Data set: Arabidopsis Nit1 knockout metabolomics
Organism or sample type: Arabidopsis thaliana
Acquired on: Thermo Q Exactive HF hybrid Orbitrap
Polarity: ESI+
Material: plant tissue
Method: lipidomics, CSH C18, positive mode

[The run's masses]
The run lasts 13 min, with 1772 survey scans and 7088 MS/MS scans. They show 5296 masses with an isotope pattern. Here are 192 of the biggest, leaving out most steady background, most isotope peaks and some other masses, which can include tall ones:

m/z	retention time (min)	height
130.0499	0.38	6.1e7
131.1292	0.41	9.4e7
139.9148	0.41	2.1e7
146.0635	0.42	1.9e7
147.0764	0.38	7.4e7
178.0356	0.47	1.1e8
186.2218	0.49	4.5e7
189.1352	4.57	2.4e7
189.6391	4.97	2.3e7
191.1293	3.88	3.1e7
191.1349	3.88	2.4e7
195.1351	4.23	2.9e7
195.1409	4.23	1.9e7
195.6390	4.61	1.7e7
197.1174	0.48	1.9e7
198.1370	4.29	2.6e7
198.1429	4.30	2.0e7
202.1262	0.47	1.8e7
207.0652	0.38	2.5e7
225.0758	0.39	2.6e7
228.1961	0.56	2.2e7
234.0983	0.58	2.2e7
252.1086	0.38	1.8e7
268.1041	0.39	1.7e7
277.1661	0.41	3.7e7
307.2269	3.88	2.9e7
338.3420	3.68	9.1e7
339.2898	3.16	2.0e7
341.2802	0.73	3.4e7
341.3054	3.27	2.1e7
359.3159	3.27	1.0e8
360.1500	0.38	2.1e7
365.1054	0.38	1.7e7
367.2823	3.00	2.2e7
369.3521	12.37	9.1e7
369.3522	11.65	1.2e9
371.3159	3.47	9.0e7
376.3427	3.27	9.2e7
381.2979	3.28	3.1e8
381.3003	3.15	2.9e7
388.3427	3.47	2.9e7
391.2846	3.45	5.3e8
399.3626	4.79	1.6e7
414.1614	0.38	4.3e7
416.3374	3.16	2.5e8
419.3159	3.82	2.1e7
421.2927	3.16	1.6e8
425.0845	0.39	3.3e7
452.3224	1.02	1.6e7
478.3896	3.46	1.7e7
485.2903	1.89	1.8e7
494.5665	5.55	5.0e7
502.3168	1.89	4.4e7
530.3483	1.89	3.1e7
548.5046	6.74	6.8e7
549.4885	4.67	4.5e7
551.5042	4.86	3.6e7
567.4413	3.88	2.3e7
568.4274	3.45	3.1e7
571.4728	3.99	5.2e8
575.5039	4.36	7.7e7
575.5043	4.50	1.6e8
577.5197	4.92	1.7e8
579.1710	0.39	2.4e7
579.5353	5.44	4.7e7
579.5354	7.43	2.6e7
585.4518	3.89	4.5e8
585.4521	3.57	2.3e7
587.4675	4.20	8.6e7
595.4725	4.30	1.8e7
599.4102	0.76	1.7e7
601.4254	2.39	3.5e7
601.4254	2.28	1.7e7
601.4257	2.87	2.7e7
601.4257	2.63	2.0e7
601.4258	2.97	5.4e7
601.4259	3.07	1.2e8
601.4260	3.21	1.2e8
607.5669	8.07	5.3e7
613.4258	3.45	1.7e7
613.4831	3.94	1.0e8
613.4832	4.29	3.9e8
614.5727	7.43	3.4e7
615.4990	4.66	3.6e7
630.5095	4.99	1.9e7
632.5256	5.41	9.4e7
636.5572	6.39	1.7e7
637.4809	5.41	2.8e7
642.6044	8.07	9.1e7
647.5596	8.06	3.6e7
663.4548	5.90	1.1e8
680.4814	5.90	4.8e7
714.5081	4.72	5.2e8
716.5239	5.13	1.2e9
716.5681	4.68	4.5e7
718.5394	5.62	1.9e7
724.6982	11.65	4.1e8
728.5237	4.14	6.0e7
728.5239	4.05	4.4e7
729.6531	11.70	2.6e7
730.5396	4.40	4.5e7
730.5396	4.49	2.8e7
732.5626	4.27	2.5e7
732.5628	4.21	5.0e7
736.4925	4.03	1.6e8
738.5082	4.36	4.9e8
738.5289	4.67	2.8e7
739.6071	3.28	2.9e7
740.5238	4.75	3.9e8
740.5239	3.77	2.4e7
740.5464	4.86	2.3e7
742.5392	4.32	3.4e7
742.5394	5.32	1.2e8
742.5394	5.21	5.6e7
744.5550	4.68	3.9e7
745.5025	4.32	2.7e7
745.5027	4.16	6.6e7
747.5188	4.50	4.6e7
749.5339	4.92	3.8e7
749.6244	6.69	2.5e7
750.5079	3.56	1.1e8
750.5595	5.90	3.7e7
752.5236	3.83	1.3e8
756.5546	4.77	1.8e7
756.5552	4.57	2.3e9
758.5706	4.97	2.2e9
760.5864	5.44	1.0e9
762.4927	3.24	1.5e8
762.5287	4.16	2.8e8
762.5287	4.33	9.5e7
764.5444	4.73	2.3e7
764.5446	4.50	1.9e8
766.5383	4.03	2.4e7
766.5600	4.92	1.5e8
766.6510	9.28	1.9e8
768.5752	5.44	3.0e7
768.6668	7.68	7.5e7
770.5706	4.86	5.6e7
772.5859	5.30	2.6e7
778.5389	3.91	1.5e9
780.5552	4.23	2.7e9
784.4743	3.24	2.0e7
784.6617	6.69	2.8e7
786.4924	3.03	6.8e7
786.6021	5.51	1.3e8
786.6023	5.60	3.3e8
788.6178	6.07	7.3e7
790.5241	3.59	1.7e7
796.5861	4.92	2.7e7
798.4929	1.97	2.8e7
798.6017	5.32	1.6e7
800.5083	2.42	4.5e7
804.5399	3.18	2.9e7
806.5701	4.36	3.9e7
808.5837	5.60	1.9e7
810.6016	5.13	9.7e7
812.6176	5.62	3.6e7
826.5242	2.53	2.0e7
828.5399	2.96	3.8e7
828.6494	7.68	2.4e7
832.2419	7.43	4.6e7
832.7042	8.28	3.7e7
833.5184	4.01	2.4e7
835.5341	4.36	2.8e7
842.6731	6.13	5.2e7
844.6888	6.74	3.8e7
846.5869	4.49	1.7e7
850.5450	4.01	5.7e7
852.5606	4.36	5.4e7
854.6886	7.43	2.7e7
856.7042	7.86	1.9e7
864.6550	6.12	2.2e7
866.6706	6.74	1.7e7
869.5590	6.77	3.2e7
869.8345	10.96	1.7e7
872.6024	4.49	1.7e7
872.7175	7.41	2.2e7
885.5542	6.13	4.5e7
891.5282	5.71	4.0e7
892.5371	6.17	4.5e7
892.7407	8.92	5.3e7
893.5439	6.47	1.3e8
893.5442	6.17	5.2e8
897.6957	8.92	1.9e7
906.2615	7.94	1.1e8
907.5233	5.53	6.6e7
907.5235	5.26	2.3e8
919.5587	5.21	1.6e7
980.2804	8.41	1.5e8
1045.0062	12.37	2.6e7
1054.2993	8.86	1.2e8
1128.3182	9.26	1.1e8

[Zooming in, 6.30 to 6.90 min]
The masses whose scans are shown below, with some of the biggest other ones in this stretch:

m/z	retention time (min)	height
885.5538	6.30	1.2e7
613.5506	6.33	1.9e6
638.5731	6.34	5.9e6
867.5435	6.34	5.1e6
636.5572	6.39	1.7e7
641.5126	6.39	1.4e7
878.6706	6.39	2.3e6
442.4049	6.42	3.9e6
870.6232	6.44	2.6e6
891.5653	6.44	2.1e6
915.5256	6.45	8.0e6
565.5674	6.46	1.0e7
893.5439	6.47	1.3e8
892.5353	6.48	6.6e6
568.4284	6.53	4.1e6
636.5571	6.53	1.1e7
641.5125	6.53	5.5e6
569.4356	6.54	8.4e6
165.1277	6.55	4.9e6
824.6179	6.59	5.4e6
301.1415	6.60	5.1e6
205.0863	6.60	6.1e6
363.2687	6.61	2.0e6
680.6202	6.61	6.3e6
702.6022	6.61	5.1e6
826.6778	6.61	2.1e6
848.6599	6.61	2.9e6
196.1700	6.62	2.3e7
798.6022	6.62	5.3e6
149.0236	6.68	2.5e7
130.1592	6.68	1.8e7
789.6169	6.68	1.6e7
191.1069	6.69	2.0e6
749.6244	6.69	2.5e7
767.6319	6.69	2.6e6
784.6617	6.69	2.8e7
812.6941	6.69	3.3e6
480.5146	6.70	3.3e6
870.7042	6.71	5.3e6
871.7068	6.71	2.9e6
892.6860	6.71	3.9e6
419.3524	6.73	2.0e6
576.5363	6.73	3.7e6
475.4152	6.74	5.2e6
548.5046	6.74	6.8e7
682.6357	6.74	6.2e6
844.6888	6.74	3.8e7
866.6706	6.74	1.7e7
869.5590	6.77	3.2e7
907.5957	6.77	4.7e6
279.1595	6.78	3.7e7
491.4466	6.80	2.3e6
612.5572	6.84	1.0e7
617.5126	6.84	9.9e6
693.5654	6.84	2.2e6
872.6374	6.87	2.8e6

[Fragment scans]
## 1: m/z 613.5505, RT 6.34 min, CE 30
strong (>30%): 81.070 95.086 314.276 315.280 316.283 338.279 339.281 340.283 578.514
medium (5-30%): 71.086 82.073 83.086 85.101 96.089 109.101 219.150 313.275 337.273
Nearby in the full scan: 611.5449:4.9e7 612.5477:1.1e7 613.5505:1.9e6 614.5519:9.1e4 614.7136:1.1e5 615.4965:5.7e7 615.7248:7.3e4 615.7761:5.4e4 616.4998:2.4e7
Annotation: Losses from the precursor: H2O + NH3 to 578.514. By mass alone: 109.101 C8H13+, 95.086 C7H11+, 85.101 C6H13+, 83.086 C6H11+, 81.070 C6H9+, 71.086 C5H11+.

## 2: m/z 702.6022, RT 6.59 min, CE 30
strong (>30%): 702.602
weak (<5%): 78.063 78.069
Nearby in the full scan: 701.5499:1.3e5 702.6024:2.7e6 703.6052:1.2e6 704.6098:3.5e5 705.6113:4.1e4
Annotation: The ion is C42H81NNaO5+. This ion alone may not settle the call.

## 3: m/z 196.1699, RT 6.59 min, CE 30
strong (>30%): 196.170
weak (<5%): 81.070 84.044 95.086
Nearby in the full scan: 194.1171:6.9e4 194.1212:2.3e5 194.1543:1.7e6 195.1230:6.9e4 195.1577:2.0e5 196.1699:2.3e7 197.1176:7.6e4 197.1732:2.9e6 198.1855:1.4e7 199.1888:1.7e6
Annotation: The ion is C12H22NO+. (p = 1.00).
Peak formulas, by exact mass: 196.170 = C12H22NO+ precursor; 95.086 = C7H11+; 84.044 = C4H6NO+; 81.070 = C6H9+

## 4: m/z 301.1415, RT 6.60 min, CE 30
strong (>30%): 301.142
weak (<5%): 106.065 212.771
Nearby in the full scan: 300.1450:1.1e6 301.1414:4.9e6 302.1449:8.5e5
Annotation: The ion is C16H22NaO4+. This ion alone may not settle the call.

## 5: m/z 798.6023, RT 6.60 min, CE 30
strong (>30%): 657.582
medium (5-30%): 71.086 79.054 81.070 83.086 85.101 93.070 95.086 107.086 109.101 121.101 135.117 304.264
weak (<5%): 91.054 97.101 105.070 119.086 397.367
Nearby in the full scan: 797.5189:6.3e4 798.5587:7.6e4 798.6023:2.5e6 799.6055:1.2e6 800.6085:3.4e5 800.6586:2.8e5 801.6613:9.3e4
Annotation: phosphatidylethanolamine; PE 40:3; C45H84NO8P; [M+H]+.
Peak formulas, by exact mass: 657.582 = C43H77O4+; 304.264 = C20H34NO+; 135.117 = C10H15+; 121.101 = C9H13+; 109.101 = C8H13+; 107.086 = C8H11+; 97.101 = C7H13+; 95.086 = C7H11+; 93.070 = C7H9+; 91.054 = C7H7+; 85.101 = C6H13+; 83.086 = C6H11+; 81.070 = C6H9+; 79.054 = C6H7+; 71.086 = C5H11+

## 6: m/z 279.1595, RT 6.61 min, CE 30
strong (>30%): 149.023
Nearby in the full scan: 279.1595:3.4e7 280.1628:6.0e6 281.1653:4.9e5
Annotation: Tentatively Dibutyl phthalate, CCCCOC(=O)c1ccccc1C(=O)OCCCC or a related isomer (C16H22O4, [M+H]+). (p = 0.62). Likely class: Benzene and substituted derivatives.
Ranked candidates for C16H22O4 [M+H]+: Dibutyl phthalate, CCCCOC(=O)c1ccccc1C(=O)OCCCC, p=48%; Diisobutyl phthalate, CC(C)COC(=O)c1ccccc1C(=O)OCC(C)C, p=7%; Octyl hydrogen phthalate, CCCCCCCCOC(=O)c1ccccc1C(=O)O, p=5%; MEHP, CCCCC(CC)COC(=O)c1ccccc1C(=O)O, p=4%; not listed, p=36%
Peak formulas, by exact mass: 149.023 = C8H5O3+

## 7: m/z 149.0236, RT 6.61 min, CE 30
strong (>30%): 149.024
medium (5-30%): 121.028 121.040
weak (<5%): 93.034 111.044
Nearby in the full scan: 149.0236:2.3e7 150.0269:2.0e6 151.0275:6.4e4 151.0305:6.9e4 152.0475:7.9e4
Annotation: The ion is C8H5O3+. (p = 1.00).
Peak formulas, by exact mass: 149.024 = C8H5O3+ precursor; 121.028 = C7H5O2+ (loss of CO); 93.034 = C6H5O+ (loss of C2O2)

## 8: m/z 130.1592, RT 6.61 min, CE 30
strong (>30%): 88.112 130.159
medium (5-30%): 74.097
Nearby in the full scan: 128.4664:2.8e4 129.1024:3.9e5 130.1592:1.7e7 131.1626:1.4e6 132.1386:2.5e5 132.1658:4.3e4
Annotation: The ion is C8H20N+. (p = 1.00).
Peak formulas, by exact mass: 130.159 = C8H20N+ precursor; 88.112 = C5H14N+ (loss of C3H6); 74.097 = C4H12N+ (loss of C4H8)

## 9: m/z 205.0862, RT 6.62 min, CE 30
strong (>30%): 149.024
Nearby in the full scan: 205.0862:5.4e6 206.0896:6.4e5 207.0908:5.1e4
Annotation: The ion is C12H13O3+. May be an in-source fragment. (p = 0.96).
Peak formulas, by exact mass: 149.024 = C8H5O3+ (loss of C4H8)

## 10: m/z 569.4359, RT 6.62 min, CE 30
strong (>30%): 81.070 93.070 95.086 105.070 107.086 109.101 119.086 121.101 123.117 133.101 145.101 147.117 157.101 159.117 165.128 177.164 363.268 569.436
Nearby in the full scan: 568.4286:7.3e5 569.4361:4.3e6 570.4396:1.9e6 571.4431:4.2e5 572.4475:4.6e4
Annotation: C40H57O2+; most likely C40H56O2 as [M+H]+. No structure assigned. (p = 0.85). Likely class: Prenol lipids.
Ranked candidates for C40H56O2 [M+H]+: Zeaxanthin, CC(C=CC=C(C)C=CC1=C(C)CC(O)CC1(C)C)=CC=CC=C(C)C=CC=C(C)C=CC1=C(C)CC(O)CC1(C)C, p=26%; Cryptoflavin, CC(C=CC=C(C)C=CC1=C(C)CC(O)CC1(C)C)=CC=CC=C(C)C=CC=C(C)C1C=C2C(C)(C)CCCC2(C)O1, p=7%; CC(C=CC1=C(C)CCCC1(C)C)=CC=CC(C)=CCOC(=O)C=C(C)C=CC=C(C)C=CC1=C(C)CCCC1(C)C, p=5%; CC(C=CC=C(C)C=CC1=C(C)C(=O)C(O)CC1(C)C)=CC=CC=C(C)C=CC=C(C)CCC1=C(C)CCCC1(C)C, p=4%; 5,8-Epoxy-5,8-dihydro-beta,beta-caroten-3-ol, CC(C=CC=C(C)C=CC1=C(C)CCCC1(C)C)=CC=CC=C(C)C=CC=C(C)C1C=C2C(C)(C)CC(O)CC2(C)O1, p=4%; not listed, p=54%
Peak formulas, by exact mass: 569.436 = C40H57O2+ precursor; 363.268 = C26H35O+; 177.164 = C13H21+; 165.128 = C11H17O+; 159.117 = C12H15+; 157.101 = C12H13+; 147.117 = C11H15+; 145.101 = C11H13+; 133.101 = C10H13+; 123.117 = C9H15+; 121.101 = C9H13+; 119.086 = C9H11+; 109.101 = C8H13+; 107.086 = C8H11+; 105.070 = C8H9+; 95.086 = C7H11+; 93.070 = C7H9+; 81.070 = C6H9+

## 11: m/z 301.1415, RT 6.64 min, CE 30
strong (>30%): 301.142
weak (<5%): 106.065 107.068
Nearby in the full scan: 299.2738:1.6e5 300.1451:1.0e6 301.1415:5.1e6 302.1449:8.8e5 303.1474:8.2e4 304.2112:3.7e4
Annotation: The ion is C16H22NaO4+. This ion alone may not settle the call.

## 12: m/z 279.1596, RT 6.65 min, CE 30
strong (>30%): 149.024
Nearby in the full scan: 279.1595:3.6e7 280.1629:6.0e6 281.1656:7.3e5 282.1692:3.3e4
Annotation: Tentatively Dibutyl phthalate, CCCCOC(=O)c1ccccc1C(=O)OCCCC or a related isomer (C16H22O4, [M+H]+). (p = 0.64). Likely class: Benzene and substituted derivatives.
Ranked candidates for C16H22O4 [M+H]+: Dibutyl phthalate, CCCCOC(=O)c1ccccc1C(=O)OCCCC, p=48%; Diisobutyl phthalate, CC(C)COC(=O)c1ccccc1C(=O)OCC(C)C, p=7%; Octyl hydrogen phthalate, CCCCCCCCOC(=O)c1ccccc1C(=O)O, p=5%; MEHP, CCCCC(CC)COC(=O)c1ccccc1C(=O)O, p=4%; not listed, p=36%
Peak formulas, by exact mass: 149.024 = C8H5O3+

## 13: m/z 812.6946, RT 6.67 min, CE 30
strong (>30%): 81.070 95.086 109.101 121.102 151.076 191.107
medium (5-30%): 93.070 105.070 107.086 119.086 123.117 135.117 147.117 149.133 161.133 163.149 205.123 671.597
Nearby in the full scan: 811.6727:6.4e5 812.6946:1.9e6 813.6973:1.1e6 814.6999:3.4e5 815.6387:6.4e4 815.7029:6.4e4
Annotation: By mass alone: 163.149 C12H19+, 161.133 C12H17+, 151.076 C9H11O2+, 149.133 C11H17+, 147.117 C11H15+, 135.117 C10H15+, 123.117 C9H15+, 121.102 C9H13+, 119.086 C9H11+, 109.101 C8H13+, 107.086 C8H11+, 105.070 C8H9+, 95.086 C7H11+, 93.070 C7H9+, 81.070 C6H9+.

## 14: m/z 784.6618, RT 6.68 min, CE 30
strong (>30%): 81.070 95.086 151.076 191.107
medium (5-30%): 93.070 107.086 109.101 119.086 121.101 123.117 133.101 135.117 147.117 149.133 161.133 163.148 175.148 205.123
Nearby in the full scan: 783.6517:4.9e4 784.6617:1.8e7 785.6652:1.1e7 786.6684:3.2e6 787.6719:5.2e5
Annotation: Tentative composition C53H86NO3+. (p = 0.58).
Peak formulas, by exact mass: 205.123 = C13H17O2+; 191.107 = C12H15O2+; 175.148 = C13H19+; 163.148 = C12H19+; 161.133 = C12H17+; 151.076 = C9H11O2+; 149.133 = C11H17+; 147.117 = C11H15+; 135.117 = C10H15+; 133.101 = C10H13+; 123.117 = C9H15+; 121.101 = C9H13+; 119.086 = C9H11+; 109.101 = C8H13+; 107.086 = C8H11+; 95.086 = C7H11+; 93.070 = C7H9+; 81.070 = C6H9+

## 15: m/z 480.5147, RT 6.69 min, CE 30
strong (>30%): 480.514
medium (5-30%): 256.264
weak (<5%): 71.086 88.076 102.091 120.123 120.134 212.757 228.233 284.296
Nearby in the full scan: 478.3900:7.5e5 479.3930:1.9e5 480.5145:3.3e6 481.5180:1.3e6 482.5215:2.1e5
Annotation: C32H66NO+; most likely C32H65NO as [M+H]+. No structure assigned. (p = 0.91).
Peak formulas, by exact mass: 480.514 = C32H66NO+ precursor; 284.296 = C18H38NO+; 256.264 = C16H34NO+; 228.233 = C14H30NO+; 102.091 = C5H12NO+; 88.076 = C4H10NO+; 71.086 = C5H11+

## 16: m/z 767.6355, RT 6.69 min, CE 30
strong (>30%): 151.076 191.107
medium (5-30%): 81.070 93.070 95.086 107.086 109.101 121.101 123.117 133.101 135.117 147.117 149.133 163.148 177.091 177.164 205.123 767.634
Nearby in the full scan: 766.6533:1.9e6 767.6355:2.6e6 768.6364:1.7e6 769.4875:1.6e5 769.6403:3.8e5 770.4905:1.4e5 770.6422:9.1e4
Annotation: Tentative composition C53H83O3+. (p = 0.59).
Peak formulas, by exact mass: 767.634 = C53H83O3+ precursor; 205.123 = C13H17O2+; 191.107 = C12H15O2+; 177.164 = C13H21+; 177.091 = C11H13O2+; 163.148 = C12H19+; 151.076 = C9H11O2+; 149.133 = C11H17+; 147.117 = C11H15+; 135.117 = C10H15+; 133.101 = C10H13+; 123.117 = C9H15+; 121.101 = C9H13+; 109.101 = C8H13+; 107.086 = C8H11+; 95.086 = C7H11+; 93.070 = C7H9+; 81.070 = C6H9+

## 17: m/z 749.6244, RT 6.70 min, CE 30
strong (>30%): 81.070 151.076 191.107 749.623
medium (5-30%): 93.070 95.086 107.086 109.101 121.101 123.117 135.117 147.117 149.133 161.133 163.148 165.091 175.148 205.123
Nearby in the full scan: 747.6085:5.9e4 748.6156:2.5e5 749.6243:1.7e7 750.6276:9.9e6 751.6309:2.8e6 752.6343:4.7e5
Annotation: Elutes with scan 14, and the two masses fit one molecule, C53H82O3, as [M+NH4]+ there and [M+H-H2O]+ here. The ion is then C53H81O2+.
Ranked candidates for C53H80O2 [M+H]+: Plastoquinone, CC(C)=CCCC(C)=CCCC(C)=CCCC(C)=CCCC(C)=CCCC(C)=CCCC(C)=CCCC(C)=CCCC(C)=CCC1=CC(=O)C(C)=C(C)C1=O, p=23%; CC(C)=CCCC(C)=CCCC(C)=CCCC(C)=CCCC(C)=CCCC=C(C)CCC(C)=CCCC(C)=CCCC(C)=CCC1=CC(=O)C(C)=C(C)C1=O, p=4%; not listed, p=73%
Peak formulas, by exact mass: 749.623 = C53H81O2+ precursor; 205.123 = C13H17O2+; 191.107 = C12H15O2+; 175.148 = C13H19+; 165.091 = C10H13O2+; 163.148 = C12H19+; 161.133 = C12H17+; 151.076 = C9H11O2+; 149.133 = C11H17+; 147.117 = C11H15+; 135.117 = C10H15+; 123.117 = C9H15+; 121.101 = C9H13+; 109.101 = C8H13+; 107.086 = C8H11+; 95.086 = C7H11+; 93.070 = C7H9+; 81.070 = C6H9+

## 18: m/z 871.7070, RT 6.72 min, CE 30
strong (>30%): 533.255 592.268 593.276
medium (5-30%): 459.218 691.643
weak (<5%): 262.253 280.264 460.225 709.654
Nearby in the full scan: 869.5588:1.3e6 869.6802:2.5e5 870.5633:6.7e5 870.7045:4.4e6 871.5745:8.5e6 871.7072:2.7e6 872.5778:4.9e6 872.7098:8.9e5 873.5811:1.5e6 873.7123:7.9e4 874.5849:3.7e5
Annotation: The ion is C50H96NO10+. What was isolated is the M+1 isotope of that ion. The spectrum may be mixed.

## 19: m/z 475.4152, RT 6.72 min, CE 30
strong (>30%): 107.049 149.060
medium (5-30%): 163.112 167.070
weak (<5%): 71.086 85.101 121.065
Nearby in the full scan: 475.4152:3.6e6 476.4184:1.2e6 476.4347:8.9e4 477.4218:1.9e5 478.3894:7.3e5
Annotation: Likely octadecyl 3-(3-tert-butyl-4-hydroxyphenyl)propanoate, CCCCCCCCCCCCCCCCCCOC(=O)CCc1ccc(O)c(C(C)(C)C)c1 or a close isomer (C31H54O3, [M+H]+). (p = 0.71). Likely class: Fatty Acyls.
Peak formulas, by exact mass: 167.070 = C9H11O3+; 163.112 = C11H15O+; 149.060 = C9H9O2+; 107.049 = C7H7O+

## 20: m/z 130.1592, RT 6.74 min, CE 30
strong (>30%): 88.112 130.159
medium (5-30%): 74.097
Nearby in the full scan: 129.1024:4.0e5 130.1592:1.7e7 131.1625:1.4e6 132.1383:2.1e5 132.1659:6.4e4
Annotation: The ion is C8H20N+. (p = 1.00). Likely class: Organonitrogen compounds.
Peak formulas, by exact mass: 130.159 = C8H20N+ precursor; 88.112 = C5H14N+ (loss of C3H6); 74.097 = C4H12N+ (loss of C4H8)

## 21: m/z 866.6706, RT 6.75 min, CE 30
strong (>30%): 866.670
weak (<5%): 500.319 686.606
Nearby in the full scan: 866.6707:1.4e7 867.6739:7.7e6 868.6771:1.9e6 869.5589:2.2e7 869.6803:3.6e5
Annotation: C48H93NNaO10+; most likely C48H93NO10 as [M+Na]+. No structure assigned. (p = 0.88). Likely class: Sphingolipids.
Peak formulas, by exact mass: 866.670 = C48H93NNaO10+ precursor; 686.606 = C42H81NNaO4+; 500.319 = C24H47NNaO8+

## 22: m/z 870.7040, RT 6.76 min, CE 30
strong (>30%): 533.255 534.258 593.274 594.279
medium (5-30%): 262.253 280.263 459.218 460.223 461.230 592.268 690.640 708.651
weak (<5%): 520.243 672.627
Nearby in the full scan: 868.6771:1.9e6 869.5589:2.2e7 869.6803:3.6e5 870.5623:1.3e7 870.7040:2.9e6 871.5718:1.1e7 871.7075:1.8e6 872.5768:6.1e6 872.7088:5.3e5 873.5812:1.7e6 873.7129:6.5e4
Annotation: Tentative composition C50H96NO10+. Much of the strong signal is not assigned to this ion. The spectrum may be mixed.

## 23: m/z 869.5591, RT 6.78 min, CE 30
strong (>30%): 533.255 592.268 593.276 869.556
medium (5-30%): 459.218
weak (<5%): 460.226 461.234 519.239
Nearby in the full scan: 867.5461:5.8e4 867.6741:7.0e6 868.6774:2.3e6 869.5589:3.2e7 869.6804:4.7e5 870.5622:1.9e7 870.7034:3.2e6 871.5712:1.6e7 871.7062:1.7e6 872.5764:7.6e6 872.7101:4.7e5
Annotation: Tentative composition C55H73N4O5+. (p = 0.51).
Ranked candidates for C55H72N4O5 [M+H]+: C=Cc1c(C)c2cc3nc(c4c5[nH]c(cc6nc(cc1[nH]2)C(C)=C6CC)c(C)c5C(=O)C4C(=O)OC)C(CCC(=O)OCC=C(C)CCC=C(C)CCCC(C)CCCC(C)C)C3C (in silico), p=13%; not listed, p=87%
Peak formulas, by exact mass: 869.556 = C55H73N4O5+ precursor; 593.276 = C35H37N4O5+; 592.268 = C35H36N4O5+•; 533.255 = C33H33N4O3+

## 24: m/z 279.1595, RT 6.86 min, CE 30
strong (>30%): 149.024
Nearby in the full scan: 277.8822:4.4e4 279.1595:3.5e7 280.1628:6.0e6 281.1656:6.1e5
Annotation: Tentatively Dibutyl phthalate, CCCCOC(=O)c1ccccc1C(=O)OCCCC or a related isomer (C16H22O4, [M+H]+). (p = 0.61). Likely class: Benzene and substituted derivatives.
Ranked candidates for C16H22O4 [M+H]+: Dibutyl phthalate, CCCCOC(=O)c1ccccc1C(=O)OCCCC, p=47%; Diisobutyl phthalate, CC(C)COC(=O)c1ccccc1C(=O)OCC(C)C, p=6%; Octyl hydrogen phthalate, CCCCCCCCOC(=O)c1ccccc1C(=O)O, p=5%; not listed, p=42%
Peak formulas, by exact mass: 149.024 = C8H5O3+

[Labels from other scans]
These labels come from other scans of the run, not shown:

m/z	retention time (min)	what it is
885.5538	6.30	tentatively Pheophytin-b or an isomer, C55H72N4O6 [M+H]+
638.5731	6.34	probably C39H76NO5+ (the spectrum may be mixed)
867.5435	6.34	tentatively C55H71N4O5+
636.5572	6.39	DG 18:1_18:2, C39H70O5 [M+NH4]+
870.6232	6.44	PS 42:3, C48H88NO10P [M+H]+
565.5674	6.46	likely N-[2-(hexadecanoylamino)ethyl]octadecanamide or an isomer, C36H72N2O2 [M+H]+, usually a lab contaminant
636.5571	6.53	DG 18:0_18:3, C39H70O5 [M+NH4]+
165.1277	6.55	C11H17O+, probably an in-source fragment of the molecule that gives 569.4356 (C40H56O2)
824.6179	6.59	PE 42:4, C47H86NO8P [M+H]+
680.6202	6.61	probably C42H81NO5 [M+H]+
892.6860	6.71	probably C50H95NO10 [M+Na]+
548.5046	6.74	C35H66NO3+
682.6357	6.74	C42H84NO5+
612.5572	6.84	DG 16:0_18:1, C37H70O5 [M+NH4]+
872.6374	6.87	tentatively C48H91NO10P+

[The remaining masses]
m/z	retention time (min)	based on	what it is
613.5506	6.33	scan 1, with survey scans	probably an isotope peak of 610.5416
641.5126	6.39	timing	probably [M+Na]+ of the molecule that gives 636.5572 (DG 18:1_18:2)
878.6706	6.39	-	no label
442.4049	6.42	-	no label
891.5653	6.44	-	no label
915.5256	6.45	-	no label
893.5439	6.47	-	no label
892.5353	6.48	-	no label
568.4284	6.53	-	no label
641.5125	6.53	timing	probably [M+Na]+ of the molecule that gives 636.5571 (DG 18:0_18:3)
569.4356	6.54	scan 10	probably C40H56O2 [M+H]+
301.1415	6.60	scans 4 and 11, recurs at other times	probably C16H22NaO4+ (perhaps background, or a peak's tail)
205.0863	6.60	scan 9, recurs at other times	C12H13O3+ (perhaps background, or a peak's tail)
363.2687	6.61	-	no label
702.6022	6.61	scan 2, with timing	probably [M+Na]+ of the molecule that gives 680.6202 (C42H81NO5)
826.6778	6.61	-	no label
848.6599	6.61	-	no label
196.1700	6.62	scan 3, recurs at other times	C12H22NO+ (perhaps background, or a peak's tail)
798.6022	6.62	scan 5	PE 40:3, C45H84NO8P [M+H]+
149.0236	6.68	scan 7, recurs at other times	C8H5O3+ (perhaps background, or a peak's tail)
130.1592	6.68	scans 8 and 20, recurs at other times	C8H20N+ (perhaps background, or a peak's tail)
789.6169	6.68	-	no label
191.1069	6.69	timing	probably an in-source fragment of the molecule that gives 749.6244 (tentatively C53H81O2+)
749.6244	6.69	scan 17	tentatively C53H81O2+
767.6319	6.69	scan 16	tentatively C53H83O3+
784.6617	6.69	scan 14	tentatively C53H86NO3+
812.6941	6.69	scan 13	no label
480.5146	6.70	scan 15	probably C32H65NO [M+H]+
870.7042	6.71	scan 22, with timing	probably [M+H]+ of the molecule that gives 892.6860 (C50H95NO10)
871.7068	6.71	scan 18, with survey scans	probably an isotope peak of 870.7042
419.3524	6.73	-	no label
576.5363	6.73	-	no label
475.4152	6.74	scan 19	likely octadecyl 3-(3-tert-butyl-4-hydroxyphenyl)propanoate or an isomer, C31H54O3 [M+H]+, usually a lab contaminant
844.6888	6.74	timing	probably [M+H]+ of the molecule that gives 866.6706 (C48H93NO10)
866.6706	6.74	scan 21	probably C48H93NO10 [M+Na]+
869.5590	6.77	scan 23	tentatively C55H73N4O5+
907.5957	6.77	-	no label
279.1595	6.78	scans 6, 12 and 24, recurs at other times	tentatively Dibutyl phthalate or an isomer, C16H22O4 [M+H]+, usually a lab contaminant (perhaps background, or a peak's tail)
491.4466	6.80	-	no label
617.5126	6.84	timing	probably [M+Na]+ of the molecule that gives 612.5572 (DG 16:0_18:1)
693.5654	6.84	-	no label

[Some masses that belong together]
- At 6.39 min, 2 masses probably come from one molecule, DG 18:1_18:2 (C39H70O5): 636.5572 [M+NH4]+ and 641.5126 [M+Na]+.
- At 6.53 min, 2 masses probably come from one molecule, DG 18:0_18:3 (C39H70O5): 636.5571 [M+NH4]+ and 641.5125 [M+Na]+.
- At 6.54 min, 2 masses probably come from one molecule, C40H56O2: 569.4356 [M+H]+ and 165.1277 fragment.
- At 6.61 min, 2 masses probably come from one molecule, C42H81NO5: 680.6202 [M+H]+ and 702.6022 [M+Na]+.
- At 6.71 min, 2 masses probably come from one molecule, C50H95NO10: 892.6860 [M+Na]+ and 870.7042 [M+H]+.
- At 6.74 min, 2 masses probably come from one molecule, C48H93NO10: 866.6706 [M+Na]+ and 844.6888 [M+H]+.
- At 6.84 min, 2 masses probably come from one molecule, DG 16:0_18:1 (C37H70O5): 612.5572 [M+NH4]+ and 617.5126 [M+Na]+.